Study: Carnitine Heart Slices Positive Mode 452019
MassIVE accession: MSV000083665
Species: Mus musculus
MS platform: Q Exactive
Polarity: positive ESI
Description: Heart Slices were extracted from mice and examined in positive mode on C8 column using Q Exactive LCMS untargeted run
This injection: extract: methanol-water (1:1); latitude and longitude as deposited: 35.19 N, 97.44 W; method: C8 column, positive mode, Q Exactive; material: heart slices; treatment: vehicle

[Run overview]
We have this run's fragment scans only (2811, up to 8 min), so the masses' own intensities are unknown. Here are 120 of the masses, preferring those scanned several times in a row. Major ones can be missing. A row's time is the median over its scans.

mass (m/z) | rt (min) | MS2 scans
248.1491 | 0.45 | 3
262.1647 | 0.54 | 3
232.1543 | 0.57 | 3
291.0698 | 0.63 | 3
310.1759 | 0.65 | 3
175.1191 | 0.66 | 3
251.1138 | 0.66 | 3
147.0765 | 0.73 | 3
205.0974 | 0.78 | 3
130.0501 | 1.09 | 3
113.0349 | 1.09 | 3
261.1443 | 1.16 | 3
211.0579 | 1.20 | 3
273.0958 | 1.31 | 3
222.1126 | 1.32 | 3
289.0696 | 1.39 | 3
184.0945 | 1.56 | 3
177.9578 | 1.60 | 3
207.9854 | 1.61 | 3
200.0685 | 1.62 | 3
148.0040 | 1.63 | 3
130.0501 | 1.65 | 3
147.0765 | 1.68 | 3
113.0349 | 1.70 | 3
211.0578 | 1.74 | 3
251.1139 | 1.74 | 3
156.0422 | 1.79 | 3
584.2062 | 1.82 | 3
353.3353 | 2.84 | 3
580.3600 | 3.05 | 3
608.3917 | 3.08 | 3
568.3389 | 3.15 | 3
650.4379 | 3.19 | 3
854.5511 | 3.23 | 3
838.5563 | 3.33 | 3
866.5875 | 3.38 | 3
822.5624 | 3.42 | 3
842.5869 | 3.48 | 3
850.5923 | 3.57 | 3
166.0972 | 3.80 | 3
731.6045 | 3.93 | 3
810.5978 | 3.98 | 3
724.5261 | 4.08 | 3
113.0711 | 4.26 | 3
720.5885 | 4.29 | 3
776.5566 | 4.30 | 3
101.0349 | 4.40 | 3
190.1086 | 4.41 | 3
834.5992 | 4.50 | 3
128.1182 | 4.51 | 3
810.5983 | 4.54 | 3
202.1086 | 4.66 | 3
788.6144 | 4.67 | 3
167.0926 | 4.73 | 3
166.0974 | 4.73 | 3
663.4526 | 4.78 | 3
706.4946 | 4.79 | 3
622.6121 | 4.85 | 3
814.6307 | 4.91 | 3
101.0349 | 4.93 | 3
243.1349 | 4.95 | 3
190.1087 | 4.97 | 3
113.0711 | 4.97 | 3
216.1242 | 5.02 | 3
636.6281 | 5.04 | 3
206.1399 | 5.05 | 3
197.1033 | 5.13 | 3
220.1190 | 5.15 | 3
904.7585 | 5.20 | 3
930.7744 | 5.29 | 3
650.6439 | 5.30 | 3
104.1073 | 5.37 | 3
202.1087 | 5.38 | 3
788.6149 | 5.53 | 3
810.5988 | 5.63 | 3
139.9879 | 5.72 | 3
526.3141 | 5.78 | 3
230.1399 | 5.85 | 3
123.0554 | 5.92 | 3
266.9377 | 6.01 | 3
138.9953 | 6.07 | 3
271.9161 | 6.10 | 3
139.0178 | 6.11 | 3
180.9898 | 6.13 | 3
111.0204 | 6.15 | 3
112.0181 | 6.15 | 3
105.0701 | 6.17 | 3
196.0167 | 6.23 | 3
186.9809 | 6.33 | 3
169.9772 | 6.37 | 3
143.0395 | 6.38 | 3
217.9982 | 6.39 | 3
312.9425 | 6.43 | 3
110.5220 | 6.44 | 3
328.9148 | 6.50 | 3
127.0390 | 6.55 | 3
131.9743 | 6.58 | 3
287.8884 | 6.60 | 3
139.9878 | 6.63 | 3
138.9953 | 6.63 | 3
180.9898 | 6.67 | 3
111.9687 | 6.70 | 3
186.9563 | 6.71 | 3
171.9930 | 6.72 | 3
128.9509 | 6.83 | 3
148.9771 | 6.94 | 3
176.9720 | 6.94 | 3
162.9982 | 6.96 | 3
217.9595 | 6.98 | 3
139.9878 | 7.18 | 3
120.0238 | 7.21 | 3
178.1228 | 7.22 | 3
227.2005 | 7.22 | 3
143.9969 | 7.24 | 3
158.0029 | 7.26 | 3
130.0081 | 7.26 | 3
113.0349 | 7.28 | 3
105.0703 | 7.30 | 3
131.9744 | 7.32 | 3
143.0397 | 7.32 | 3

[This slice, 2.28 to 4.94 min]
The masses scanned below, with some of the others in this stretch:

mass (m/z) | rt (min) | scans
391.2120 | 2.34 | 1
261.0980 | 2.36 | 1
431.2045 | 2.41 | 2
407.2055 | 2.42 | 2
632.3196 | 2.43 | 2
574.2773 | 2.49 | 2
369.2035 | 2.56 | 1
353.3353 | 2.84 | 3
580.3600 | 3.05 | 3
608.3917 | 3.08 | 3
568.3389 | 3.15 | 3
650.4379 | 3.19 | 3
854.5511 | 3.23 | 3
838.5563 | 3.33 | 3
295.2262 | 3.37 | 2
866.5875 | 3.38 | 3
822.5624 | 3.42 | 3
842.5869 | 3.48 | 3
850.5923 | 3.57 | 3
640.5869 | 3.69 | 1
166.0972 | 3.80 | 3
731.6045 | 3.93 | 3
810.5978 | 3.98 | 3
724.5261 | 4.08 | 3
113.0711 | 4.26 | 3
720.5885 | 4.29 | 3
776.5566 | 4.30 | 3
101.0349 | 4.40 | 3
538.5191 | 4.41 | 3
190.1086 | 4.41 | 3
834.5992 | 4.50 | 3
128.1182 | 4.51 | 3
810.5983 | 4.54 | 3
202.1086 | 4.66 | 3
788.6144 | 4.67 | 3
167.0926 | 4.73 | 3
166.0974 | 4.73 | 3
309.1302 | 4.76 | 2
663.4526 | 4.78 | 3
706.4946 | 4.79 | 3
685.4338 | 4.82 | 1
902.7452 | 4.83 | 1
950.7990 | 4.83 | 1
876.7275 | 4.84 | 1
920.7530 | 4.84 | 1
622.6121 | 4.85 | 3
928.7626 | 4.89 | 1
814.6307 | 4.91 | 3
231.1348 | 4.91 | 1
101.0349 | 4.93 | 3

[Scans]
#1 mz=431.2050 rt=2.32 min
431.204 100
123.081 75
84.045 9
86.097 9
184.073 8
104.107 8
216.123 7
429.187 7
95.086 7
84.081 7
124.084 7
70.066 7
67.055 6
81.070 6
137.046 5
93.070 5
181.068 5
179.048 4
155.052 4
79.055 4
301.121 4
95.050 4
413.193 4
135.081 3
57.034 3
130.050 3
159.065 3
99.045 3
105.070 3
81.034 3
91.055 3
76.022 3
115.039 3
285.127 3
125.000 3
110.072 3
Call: Low-mass fragments fit 104.107 C5H14NO+, 95.086 C7H11+, 93.070 C7H9+, 86.097 C5H12N+, 84.081 C5H10N+, 84.045 C4H6NO+, 81.070 C6H9+, 79.055 C6H7+, 70.066 C4H8N+, 67.055 C5H7+.

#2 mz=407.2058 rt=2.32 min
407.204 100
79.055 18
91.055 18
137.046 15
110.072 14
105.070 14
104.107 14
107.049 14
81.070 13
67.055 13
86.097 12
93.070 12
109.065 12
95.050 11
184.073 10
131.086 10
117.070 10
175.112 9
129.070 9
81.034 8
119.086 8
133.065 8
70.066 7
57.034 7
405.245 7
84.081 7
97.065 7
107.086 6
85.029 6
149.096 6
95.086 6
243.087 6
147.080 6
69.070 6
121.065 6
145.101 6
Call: Low-mass fragments fit 145.101 C11H13+, 131.086 C10H11+, 129.070 C10H9+, 119.086 C9H11+, 117.070 C9H9+, 110.072 C5H8N3+, 107.086 C8H11+, 105.070 C8H9+, 104.107 C5H14NO+, 97.065 C6H9O+, 95.086 C7H11+, 95.050 C6H7O+, 93.070 C7H9+, 91.055 C7H7+, 86.097 C5H12N+, 85.029 C4H5O2+, 84.081 C5H10N+, 81.070 C6H9+, 81.034 C5H5O+, 79.055 C6H7+, 70.066 C4H8N+, 69.070 C5H9+, 67.055 C5H7+, 57.034 C3H5O+. Possible markers: 110.072 (histidine immonium), 104.107 (choline), 91.055 (benzyl or tropylium).

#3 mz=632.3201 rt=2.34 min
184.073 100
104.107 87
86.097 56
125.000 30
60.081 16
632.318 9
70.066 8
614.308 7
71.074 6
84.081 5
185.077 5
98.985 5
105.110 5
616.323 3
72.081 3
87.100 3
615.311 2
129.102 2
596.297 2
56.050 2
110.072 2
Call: Formula candidates: C35H47NNaO8+ 0.16. Low-mass fragments fit 104.107 C5H14NO+, 86.097 C5H12N+, 84.081 C5H10N+, 70.066 C4H8N+, 60.081 C3H10N+. Possible markers: 104.107 (choline).

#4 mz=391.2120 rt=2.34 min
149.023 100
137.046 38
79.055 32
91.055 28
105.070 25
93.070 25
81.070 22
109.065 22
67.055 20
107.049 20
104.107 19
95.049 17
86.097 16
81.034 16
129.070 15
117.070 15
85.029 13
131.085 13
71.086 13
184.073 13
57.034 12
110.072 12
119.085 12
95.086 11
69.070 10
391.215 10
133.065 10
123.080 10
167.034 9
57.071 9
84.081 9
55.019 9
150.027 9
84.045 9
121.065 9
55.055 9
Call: Low-mass fragments fit 131.085 C10H11+, 129.070 C10H9+, 119.085 C9H11+, 117.070 C9H9+, 109.065 C7H9O+, 107.049 C7H7O+, 105.070 C8H9+, 104.107 C5H14NO+, 95.086 C7H11+, 95.049 C6H7O+, 93.070 C7H9+, 91.055 C7H7+, 86.097 C5H12N+, 85.029 C4H5O2+, 84.081 C5H10N+, 84.045 C4H6NO+, 81.070 C6H9+, 81.034 C5H5O+, 79.055 C6H7+, 71.086 C5H11+, 69.070 C5H9+, 67.055 C5H7+, 57.071 C4H9+, 57.034 C3H5O+, 55.055 C4H7+, 55.019 C3H3O+. Possible markers: 104.107 (choline), 91.055 (benzyl or tropylium).

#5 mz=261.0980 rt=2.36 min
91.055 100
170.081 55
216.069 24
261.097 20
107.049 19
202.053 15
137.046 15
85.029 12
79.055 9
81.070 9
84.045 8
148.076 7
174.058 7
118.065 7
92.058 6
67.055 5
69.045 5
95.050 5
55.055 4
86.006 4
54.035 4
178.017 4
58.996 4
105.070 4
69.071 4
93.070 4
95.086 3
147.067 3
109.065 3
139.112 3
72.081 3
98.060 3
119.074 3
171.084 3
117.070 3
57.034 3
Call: Likely Benznidazole, O=C(Cn1ccnc1[N+](=O)[O-])NCc1ccccc1 (C12H12N4O3, [M+H]+). (p = 0.89). Class: Allyl-type 1,3-dipolar organic compounds. This scan alone may not settle the call.
Candidates for C12H12N4O3 [M+H]+, with the chance of each:
- 0.89 Benznidazole, O=C(Cn1ccnc1[N+](=O)[O-])NCc1ccccc1
- 0.11 not listed
Peaks:
- 54.035 C3H4N+
- 55.055 C4H7+
- 67.055 C5H7+
- 69.045 C3H5N2+
- 79.055 C6H7+ from *c1ccccc1
- 81.070 C6H9+
- 84.045 C4H6NO+
- 85.029 C4H5O2+
- 91.055 C7H7+ benzyl/tropylium
- 95.050 C6H7O+
- 105.070 C8H9+
- 107.049 C7H7O+
- 118.065 C8H8N+
- 137.046 C5H5N4O+
- 148.076 C9H10NO+ from *CC(=O)NCc1ccccc1
- 261.097 C12H13N4O3+ (precursor)

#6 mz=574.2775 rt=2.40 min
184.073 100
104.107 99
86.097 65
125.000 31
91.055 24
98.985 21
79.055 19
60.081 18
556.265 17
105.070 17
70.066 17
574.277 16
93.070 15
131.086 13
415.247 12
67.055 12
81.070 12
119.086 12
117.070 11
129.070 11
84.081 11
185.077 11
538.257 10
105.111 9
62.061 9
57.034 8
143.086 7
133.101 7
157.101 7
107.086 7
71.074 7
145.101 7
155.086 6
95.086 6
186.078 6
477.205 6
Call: Formula candidates: C27H45NO10P+ 0.75; C32H41NNaO7+ 0.13. If C27H45NO10P+: assigned ions: 538.257 C27H41NO8P+, 477.205 C25H34O7P+, 157.101 C12H13+, 155.086 C12H11+, 145.101 C11H13+, 143.086 C11H11+, 133.101 C10H13+, 131.086 C10H11+, 129.070 C10H9+, 125.000 C2H6O4P+, 119.086 C9H11+, 117.070 C9H9+, 107.086 C8H11+, 105.070 C8H9+, 104.107 C5H14NO+, 98.985 H4O4P+, 95.086 C7H11+, 93.070 C7H9+, 91.055 C7H7+, 86.097 C5H12N+, 84.081 C5H10N+, 81.070 C6H9+, 79.055 C6H7+, 70.066 C4H8N+, 67.055 C5H7+, 62.061 C2H8NO+, 60.081 C3H10N+, 57.034 C3H5O+. Losses from the precursor: 2 H2O to 538.257.

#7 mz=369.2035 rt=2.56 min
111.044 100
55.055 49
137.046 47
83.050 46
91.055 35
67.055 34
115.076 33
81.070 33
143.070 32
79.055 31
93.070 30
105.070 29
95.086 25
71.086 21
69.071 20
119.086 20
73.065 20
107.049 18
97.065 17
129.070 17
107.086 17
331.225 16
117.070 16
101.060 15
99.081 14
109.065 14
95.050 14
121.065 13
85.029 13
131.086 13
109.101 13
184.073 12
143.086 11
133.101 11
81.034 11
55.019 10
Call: Best ion formula, uncertain: C23H29O4+. Another ion of the same compound would help confirm this. (p = 0.62).
Peaks:
- 55.019 C3H3O+
- 55.055 C4H7+
- 67.055 C5H7+
- 69.071 C5H9+
- 71.086 C5H11+
- 73.065 C4H9O+
- 79.055 C6H7+
- 81.034 C5H5O+
- 81.070 C6H9+
- 83.050 C5H7O+
- 85.029 C4H5O2+
- 91.055 C7H7+
- 93.070 C7H9+
- 95.050 C6H7O+
- 95.086 C7H11+
- 97.065 C6H9O+
- 99.081 C6H11O+
- 101.060 C5H9O2+
- 105.070 C8H9+
- 107.049 C7H7O+
- 107.086 C8H11+
- 109.065 C7H9O+
- 109.101 C8H13+
- 111.044 C6H7O2+
- 115.076 C6H11O2+
- 117.070 C9H9+
- 119.086 C9H11+
- 121.065 C8H9O+
- 129.070 C10H9+
- 131.086 C10H11+
- 133.101 C10H13+
- 143.070 C7H11O3+
- 143.086 C11H11+

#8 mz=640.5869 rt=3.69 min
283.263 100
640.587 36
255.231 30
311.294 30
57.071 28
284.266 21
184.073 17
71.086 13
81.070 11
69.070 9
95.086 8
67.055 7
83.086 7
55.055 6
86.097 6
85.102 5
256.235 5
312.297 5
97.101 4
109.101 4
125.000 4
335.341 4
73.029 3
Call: Best ion formula, uncertain: C39H78NO5+.
Peaks:
- 55.055 C4H7+
- 57.071 C4H9+
- 67.055 C5H7+
- 69.070 C5H9+
- 71.086 C5H11+
- 81.070 C6H9+
- 83.086 C6H11+
- 85.102 C6H13+
- 95.086 C7H11+
- 97.101 C7H13+
- 109.101 C8H13+
- 255.231 C16H31O2+
- 283.263 C18H35O2+
- 311.294 C20H39O2+
- 640.587 C39H78NO5+ (precursor)

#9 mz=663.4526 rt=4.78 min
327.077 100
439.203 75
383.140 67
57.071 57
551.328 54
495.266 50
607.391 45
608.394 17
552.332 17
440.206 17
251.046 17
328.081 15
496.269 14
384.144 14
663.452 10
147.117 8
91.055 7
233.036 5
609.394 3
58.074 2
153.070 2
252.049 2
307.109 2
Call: Formula C42H63O4P, ion [M+H]+. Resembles Tris(2,4-di-tert-butylphenyl)phosphate (c1(C(C)(C)C)cc(C(C)(C)C)ccc1OP(=O)(Oc1ccc(C(C)(C)C)cc1C(C)(C)C)Oc1ccc(C(C)(C)C)cc1C(C)(C)C) but not peak for peak; possibly an isomer. Belongs to Organic acids and derivatives > Organic phosphoric acids and derivatives.
Peaks:
- 327.077 C18H16O4P+
- 383.140 C22H24O4P+
- 439.203 C26H32O4P+
- 495.266 C30H40O4P+
- 551.328 C34H48O4P+
- 607.391 C38H56O4P+
- 663.452 C42H64O4P+ (precursor)

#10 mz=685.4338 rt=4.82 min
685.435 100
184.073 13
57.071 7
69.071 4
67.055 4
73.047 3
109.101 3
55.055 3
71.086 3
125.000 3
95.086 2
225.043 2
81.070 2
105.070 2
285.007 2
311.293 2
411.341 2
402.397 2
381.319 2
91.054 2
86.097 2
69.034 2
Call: Elutes with scan 9, and the two masses fit one molecule, C42H63O4P, as [M+H]+ there and [M+Na]+ here. From this scan alone: Reads as siloxane background ion. This scan alone may not settle the call. (p = 0.93)

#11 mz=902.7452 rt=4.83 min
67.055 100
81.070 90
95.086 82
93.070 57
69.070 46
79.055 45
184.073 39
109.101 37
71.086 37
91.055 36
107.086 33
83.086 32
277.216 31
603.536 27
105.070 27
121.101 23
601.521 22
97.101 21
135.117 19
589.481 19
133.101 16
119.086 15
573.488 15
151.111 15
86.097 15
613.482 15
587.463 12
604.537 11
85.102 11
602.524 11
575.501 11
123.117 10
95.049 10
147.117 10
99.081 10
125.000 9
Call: Low-mass fragments fit 147.117 C11H15+, 135.117 C10H15+, 133.101 C10H13+, 123.117 C9H15+, 121.101 C9H13+, 119.086 C9H11+, 109.101 C8H13+, 107.086 C8H11+, 105.070 C8H9+, 99.081 C6H11O+, 97.101 C7H13+, 95.086 C7H11+, 95.049 C6H7O+, 93.070 C7H9+, 91.055 C7H7+, 86.097 C5H12N+, 85.102 C6H13+, 83.086 C6H11+, 81.070 C6H9+, 79.055 C6H7+, 71.086 C5H11+, 69.070 C5H9+, 67.055 C5H7+. Possible markers: 91.055 (benzyl or tropylium).

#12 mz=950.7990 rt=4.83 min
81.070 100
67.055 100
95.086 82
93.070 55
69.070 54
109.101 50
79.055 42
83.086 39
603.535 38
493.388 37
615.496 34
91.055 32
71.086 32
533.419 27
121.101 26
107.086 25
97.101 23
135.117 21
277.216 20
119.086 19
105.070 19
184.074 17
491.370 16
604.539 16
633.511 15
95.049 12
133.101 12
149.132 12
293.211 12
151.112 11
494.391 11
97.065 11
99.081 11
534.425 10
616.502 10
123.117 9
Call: Best ion formula, uncertain: C57H108NO9+.
Peaks:
- 67.055 C5H7+
- 69.070 C5H9+
- 71.086 C5H11+
- 79.055 C6H7+
- 81.070 C6H9+
- 83.086 C6H11+
- 91.055 C7H7+
- 93.070 C7H9+
- 95.049 C6H7O+
- 95.086 C7H11+
- 97.065 C6H9O+
- 97.101 C7H13+
- 99.081 C6H11O+
- 105.070 C8H9+
- 107.086 C8H11+
- 109.101 C8H13+
- 119.086 C9H11+
- 121.101 C9H13+
- 123.117 C9H15+
- 133.101 C10H13+
- 135.117 C10H15+
- 149.132 C11H17+
- 151.112 C10H15O+
- 277.216 C18H29O2+
- 293.211 C18H29O3+
- 491.370 C37H47+
- 493.388 C30H53O5+
- 533.419 C33H57O5+
- 603.535 C39H71O4+
- 633.511 C39H69O6+

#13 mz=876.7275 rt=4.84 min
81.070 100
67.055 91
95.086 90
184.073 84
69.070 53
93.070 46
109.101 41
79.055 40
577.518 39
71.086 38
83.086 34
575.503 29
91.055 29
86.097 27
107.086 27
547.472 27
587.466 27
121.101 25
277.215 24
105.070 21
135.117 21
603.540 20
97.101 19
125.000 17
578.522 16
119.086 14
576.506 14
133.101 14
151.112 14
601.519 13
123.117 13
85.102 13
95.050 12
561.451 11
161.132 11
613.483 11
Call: Low-mass fragments fit 161.132 C12H17+, 135.117 C10H15+, 133.101 C10H13+, 123.117 C9H15+, 121.101 C9H13+, 119.086 C9H11+, 109.101 C8H13+, 107.086 C8H11+, 105.070 C8H9+, 97.101 C7H13+, 95.086 C7H11+, 95.050 C6H7O+, 93.070 C7H9+, 91.055 C7H7+, 86.097 C5H12N+, 85.102 C6H13+, 83.086 C6H11+, 81.070 C6H9+, 79.055 C6H7+, 71.086 C5H11+, 69.070 C5H9+, 67.055 C5H7+. Possible markers: 91.055 (benzyl or tropylium).

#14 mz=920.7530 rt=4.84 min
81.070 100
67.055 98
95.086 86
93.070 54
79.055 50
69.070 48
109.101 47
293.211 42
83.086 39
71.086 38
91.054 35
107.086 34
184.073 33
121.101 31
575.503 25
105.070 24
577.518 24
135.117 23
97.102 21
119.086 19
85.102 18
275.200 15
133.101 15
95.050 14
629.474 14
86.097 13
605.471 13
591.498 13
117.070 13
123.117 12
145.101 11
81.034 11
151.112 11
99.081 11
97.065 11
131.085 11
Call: Low-mass fragments fit 135.117 C10H15+, 133.101 C10H13+, 131.085 C10H11+, 123.117 C9H15+, 121.101 C9H13+, 119.086 C9H11+, 117.070 C9H9+, 109.101 C8H13+, 107.086 C8H11+, 105.070 C8H9+, 99.081 C6H11O+, 97.102 C7H13+, 97.065 C6H9O+, 95.086 C7H11+, 95.050 C6H7O+, 93.070 C7H9+, 91.054 C7H7+, 86.097 C5H12N+, 85.102 C6H13+, 83.086 C6H11+, 81.070 C6H9+, 81.034 C5H5O+, 79.055 C6H7+, 71.086 C5H11+, 69.070 C5H9+, 67.055 C5H7+. Possible markers: 91.054 (benzyl or tropylium).

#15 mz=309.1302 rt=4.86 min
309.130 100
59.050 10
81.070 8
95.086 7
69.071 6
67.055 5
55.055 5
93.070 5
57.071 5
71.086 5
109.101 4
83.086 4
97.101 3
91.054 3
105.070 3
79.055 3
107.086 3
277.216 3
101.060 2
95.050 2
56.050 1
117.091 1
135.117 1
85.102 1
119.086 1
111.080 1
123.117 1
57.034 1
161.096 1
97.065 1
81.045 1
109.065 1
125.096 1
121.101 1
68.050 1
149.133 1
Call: [M+Na]+ of C14H22O6; best candidate, uncertain: C=C(C)C(=O)OCCOCCOCCOC(=O)C(=C)C. Another ion of the same compound would help confirm this. (p = 0.56).
Peaks:
- 55.055 C4H7+
- 57.034 C3H5O+
- 57.071 C4H9+
- 59.050 C3H7O+
- 67.055 C5H7+
- 69.071 C5H9+
- 71.086 C5H11+
- 79.055 C6H7+
- 81.070 C6H9+
- 83.086 C6H11+
- 85.102 C6H13+
- 91.054 C7H7+
- 93.070 C7H9+
- 95.050 C6H7O+
- 95.086 C7H11+
- 97.065 C6H9O+
- 97.101 C7H13+
- 101.060 C5H9O2+
- 105.070 C8H9+
- 107.086 C8H11+
- 109.065 C7H9O+
- 109.101 C8H13+
- 111.080 C7H11O+
- 117.091 C6H13O2+
- 119.086 C9H11+
- 121.101 C9H13+
- 123.117 C9H15+
- 125.096 C8H13O+
- 135.117 C10H15+
- 149.133 C11H17+
- 161.096 C11H13O+
- 309.130 C14H22NaO6+ (precursor)

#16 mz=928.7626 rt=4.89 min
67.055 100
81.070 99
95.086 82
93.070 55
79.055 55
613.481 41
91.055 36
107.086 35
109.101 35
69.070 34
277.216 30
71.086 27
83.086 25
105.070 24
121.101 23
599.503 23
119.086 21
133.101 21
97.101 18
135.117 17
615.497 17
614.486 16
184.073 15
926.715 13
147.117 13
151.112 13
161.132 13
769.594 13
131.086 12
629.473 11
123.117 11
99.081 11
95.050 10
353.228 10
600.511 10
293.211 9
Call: Best ion formula, uncertain: C57H102NO8+.
Peaks:
- 67.055 C5H7+
- 69.070 C5H9+
- 71.086 C5H11+
- 79.055 C6H7+
- 81.070 C6H9+
- 83.086 C6H11+
- 91.055 C7H7+
- 93.070 C7H9+
- 95.050 C6H7O+
- 95.086 C7H11+
- 97.101 C7H13+
- 99.081 C6H11O+
- 105.070 C8H9+
- 107.086 C8H11+
- 109.101 C8H13+
- 119.086 C9H11+
- 121.101 C9H13+
- 123.117 C9H15+
- 131.086 C10H11+
- 133.101 C10H13+
- 135.117 C10H15+
- 147.117 C11H15+
- 151.112 C10H15O+
- 161.132 C12H17+
- 277.216 C18H29O2+
- 293.211 C18H29O3+
- 353.228 C27H29+
- 599.503 C39H67O4+
- 613.481 C39H65O5+

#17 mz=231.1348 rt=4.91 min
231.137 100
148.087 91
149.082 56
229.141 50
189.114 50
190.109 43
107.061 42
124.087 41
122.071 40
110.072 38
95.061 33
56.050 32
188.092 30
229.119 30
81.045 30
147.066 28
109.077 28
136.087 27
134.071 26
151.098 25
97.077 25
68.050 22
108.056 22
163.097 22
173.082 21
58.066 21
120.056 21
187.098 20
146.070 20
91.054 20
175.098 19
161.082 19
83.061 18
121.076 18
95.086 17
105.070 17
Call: Best ion formula, uncertain: C11H15N6+. Another ion of the same compound would help confirm this. (p = 0.89).
Peaks:
- 56.050 C3H6N+
- 58.066 C3H8N+
- 68.050 C4H6N+
- 81.045 C4H5N2+
- 83.061 C4H7N2+
- 91.054 C7H7+
- 95.061 C5H7N2+
- 95.086 C7H11+
- 97.077 C5H9N2+
- 107.061 C6H7N2+
- 108.056 C5H6N3+
- 109.077 C6H9N2+
- 110.072 C5H8N3+
- 120.056 C6H6N3+
- 121.076 C7H9N2+
- 122.071 C6H8N3+
- 124.087 C6H10N3+
- 134.071 C7H8N3+
- 136.087 C7H10N3+
- 147.066 C7H7N4+
- 148.087 C8H10N3+
- 151.098 C7H11N4+
- 161.082 C8H9N4+
- 163.097 C8H11N4+
- 173.082 C9H9N4+
- 175.098 C9H11N4+
- 187.098 C10H11N4+
- 189.114 C10H13N4+
- 190.109 C9H12N5+
- 231.137 C11H15N6+ (precursor)

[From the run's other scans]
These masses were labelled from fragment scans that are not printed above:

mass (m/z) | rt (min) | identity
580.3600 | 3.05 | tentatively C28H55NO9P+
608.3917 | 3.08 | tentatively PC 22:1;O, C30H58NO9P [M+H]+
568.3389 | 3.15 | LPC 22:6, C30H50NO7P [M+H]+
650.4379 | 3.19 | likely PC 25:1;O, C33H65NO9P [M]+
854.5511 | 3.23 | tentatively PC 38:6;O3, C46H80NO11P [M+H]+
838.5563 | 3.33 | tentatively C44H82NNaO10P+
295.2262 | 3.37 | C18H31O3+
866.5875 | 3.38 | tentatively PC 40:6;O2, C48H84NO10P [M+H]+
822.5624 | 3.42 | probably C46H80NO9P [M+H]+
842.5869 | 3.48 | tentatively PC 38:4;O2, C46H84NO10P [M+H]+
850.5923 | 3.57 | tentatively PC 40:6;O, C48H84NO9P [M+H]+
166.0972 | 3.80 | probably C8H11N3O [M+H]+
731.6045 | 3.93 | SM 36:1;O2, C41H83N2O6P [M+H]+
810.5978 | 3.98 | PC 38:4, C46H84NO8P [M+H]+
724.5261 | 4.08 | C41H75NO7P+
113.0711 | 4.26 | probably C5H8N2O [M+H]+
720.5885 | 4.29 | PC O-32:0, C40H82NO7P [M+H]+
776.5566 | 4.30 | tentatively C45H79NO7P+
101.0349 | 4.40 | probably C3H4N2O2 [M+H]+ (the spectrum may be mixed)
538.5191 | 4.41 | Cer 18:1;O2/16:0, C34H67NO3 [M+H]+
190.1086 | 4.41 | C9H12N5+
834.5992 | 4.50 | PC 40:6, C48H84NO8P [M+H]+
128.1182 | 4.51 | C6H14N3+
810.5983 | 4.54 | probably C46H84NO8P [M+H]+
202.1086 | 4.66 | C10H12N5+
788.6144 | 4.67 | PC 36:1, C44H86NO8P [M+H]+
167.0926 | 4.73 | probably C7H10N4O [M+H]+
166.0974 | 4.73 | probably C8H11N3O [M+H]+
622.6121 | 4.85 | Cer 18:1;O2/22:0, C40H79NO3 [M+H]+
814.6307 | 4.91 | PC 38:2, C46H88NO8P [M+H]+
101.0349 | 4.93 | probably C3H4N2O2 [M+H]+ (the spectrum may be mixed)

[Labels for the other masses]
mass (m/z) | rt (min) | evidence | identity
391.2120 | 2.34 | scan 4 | unknown
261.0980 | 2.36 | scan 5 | likely Benznidazole, C12H12N4O3 [M+H]+
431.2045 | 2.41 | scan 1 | unknown
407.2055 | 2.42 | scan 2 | unknown
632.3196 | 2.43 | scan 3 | unknown
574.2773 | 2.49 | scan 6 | unknown
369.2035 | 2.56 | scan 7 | tentatively C23H29O4+
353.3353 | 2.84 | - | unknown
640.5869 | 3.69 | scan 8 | tentatively C39H78NO5+
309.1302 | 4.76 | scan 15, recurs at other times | tentatively C=C(C)C(=O)OCCOCCOCCOC(=O)C(=C)C, C14H22O6 [M+Na]+, usually a lab contaminant (perhaps background, or a peak's tail)
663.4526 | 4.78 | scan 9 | tentatively Tris(2,4-di-tert-butylphenyl)phosphate or an isomer, C42H63O4P [M+H]+, usually a lab contaminant
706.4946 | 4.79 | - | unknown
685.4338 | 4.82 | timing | probably [M+Na]+ of the molecule that gives 663.4526 (tentatively Tris(2,4-di-tert-butylphenyl)phosphate or an isomer), usually a lab contaminant
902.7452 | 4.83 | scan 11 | unknown
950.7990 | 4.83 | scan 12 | tentatively C57H108NO9+
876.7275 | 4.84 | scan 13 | unknown
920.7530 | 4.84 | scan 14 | unknown
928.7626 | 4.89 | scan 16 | tentatively C57H102NO8+
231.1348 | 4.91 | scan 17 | tentatively C11H15N6+

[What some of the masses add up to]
- At 4.78 min, 2 masses probably come from one molecule, tentatively Tris(2,4-di-tert-butylphenyl)phosphate or an isomer (C42H63O4P), usually a lab contaminant: 663.4526 [M+H]+ and 685.4338 [M+Na]+.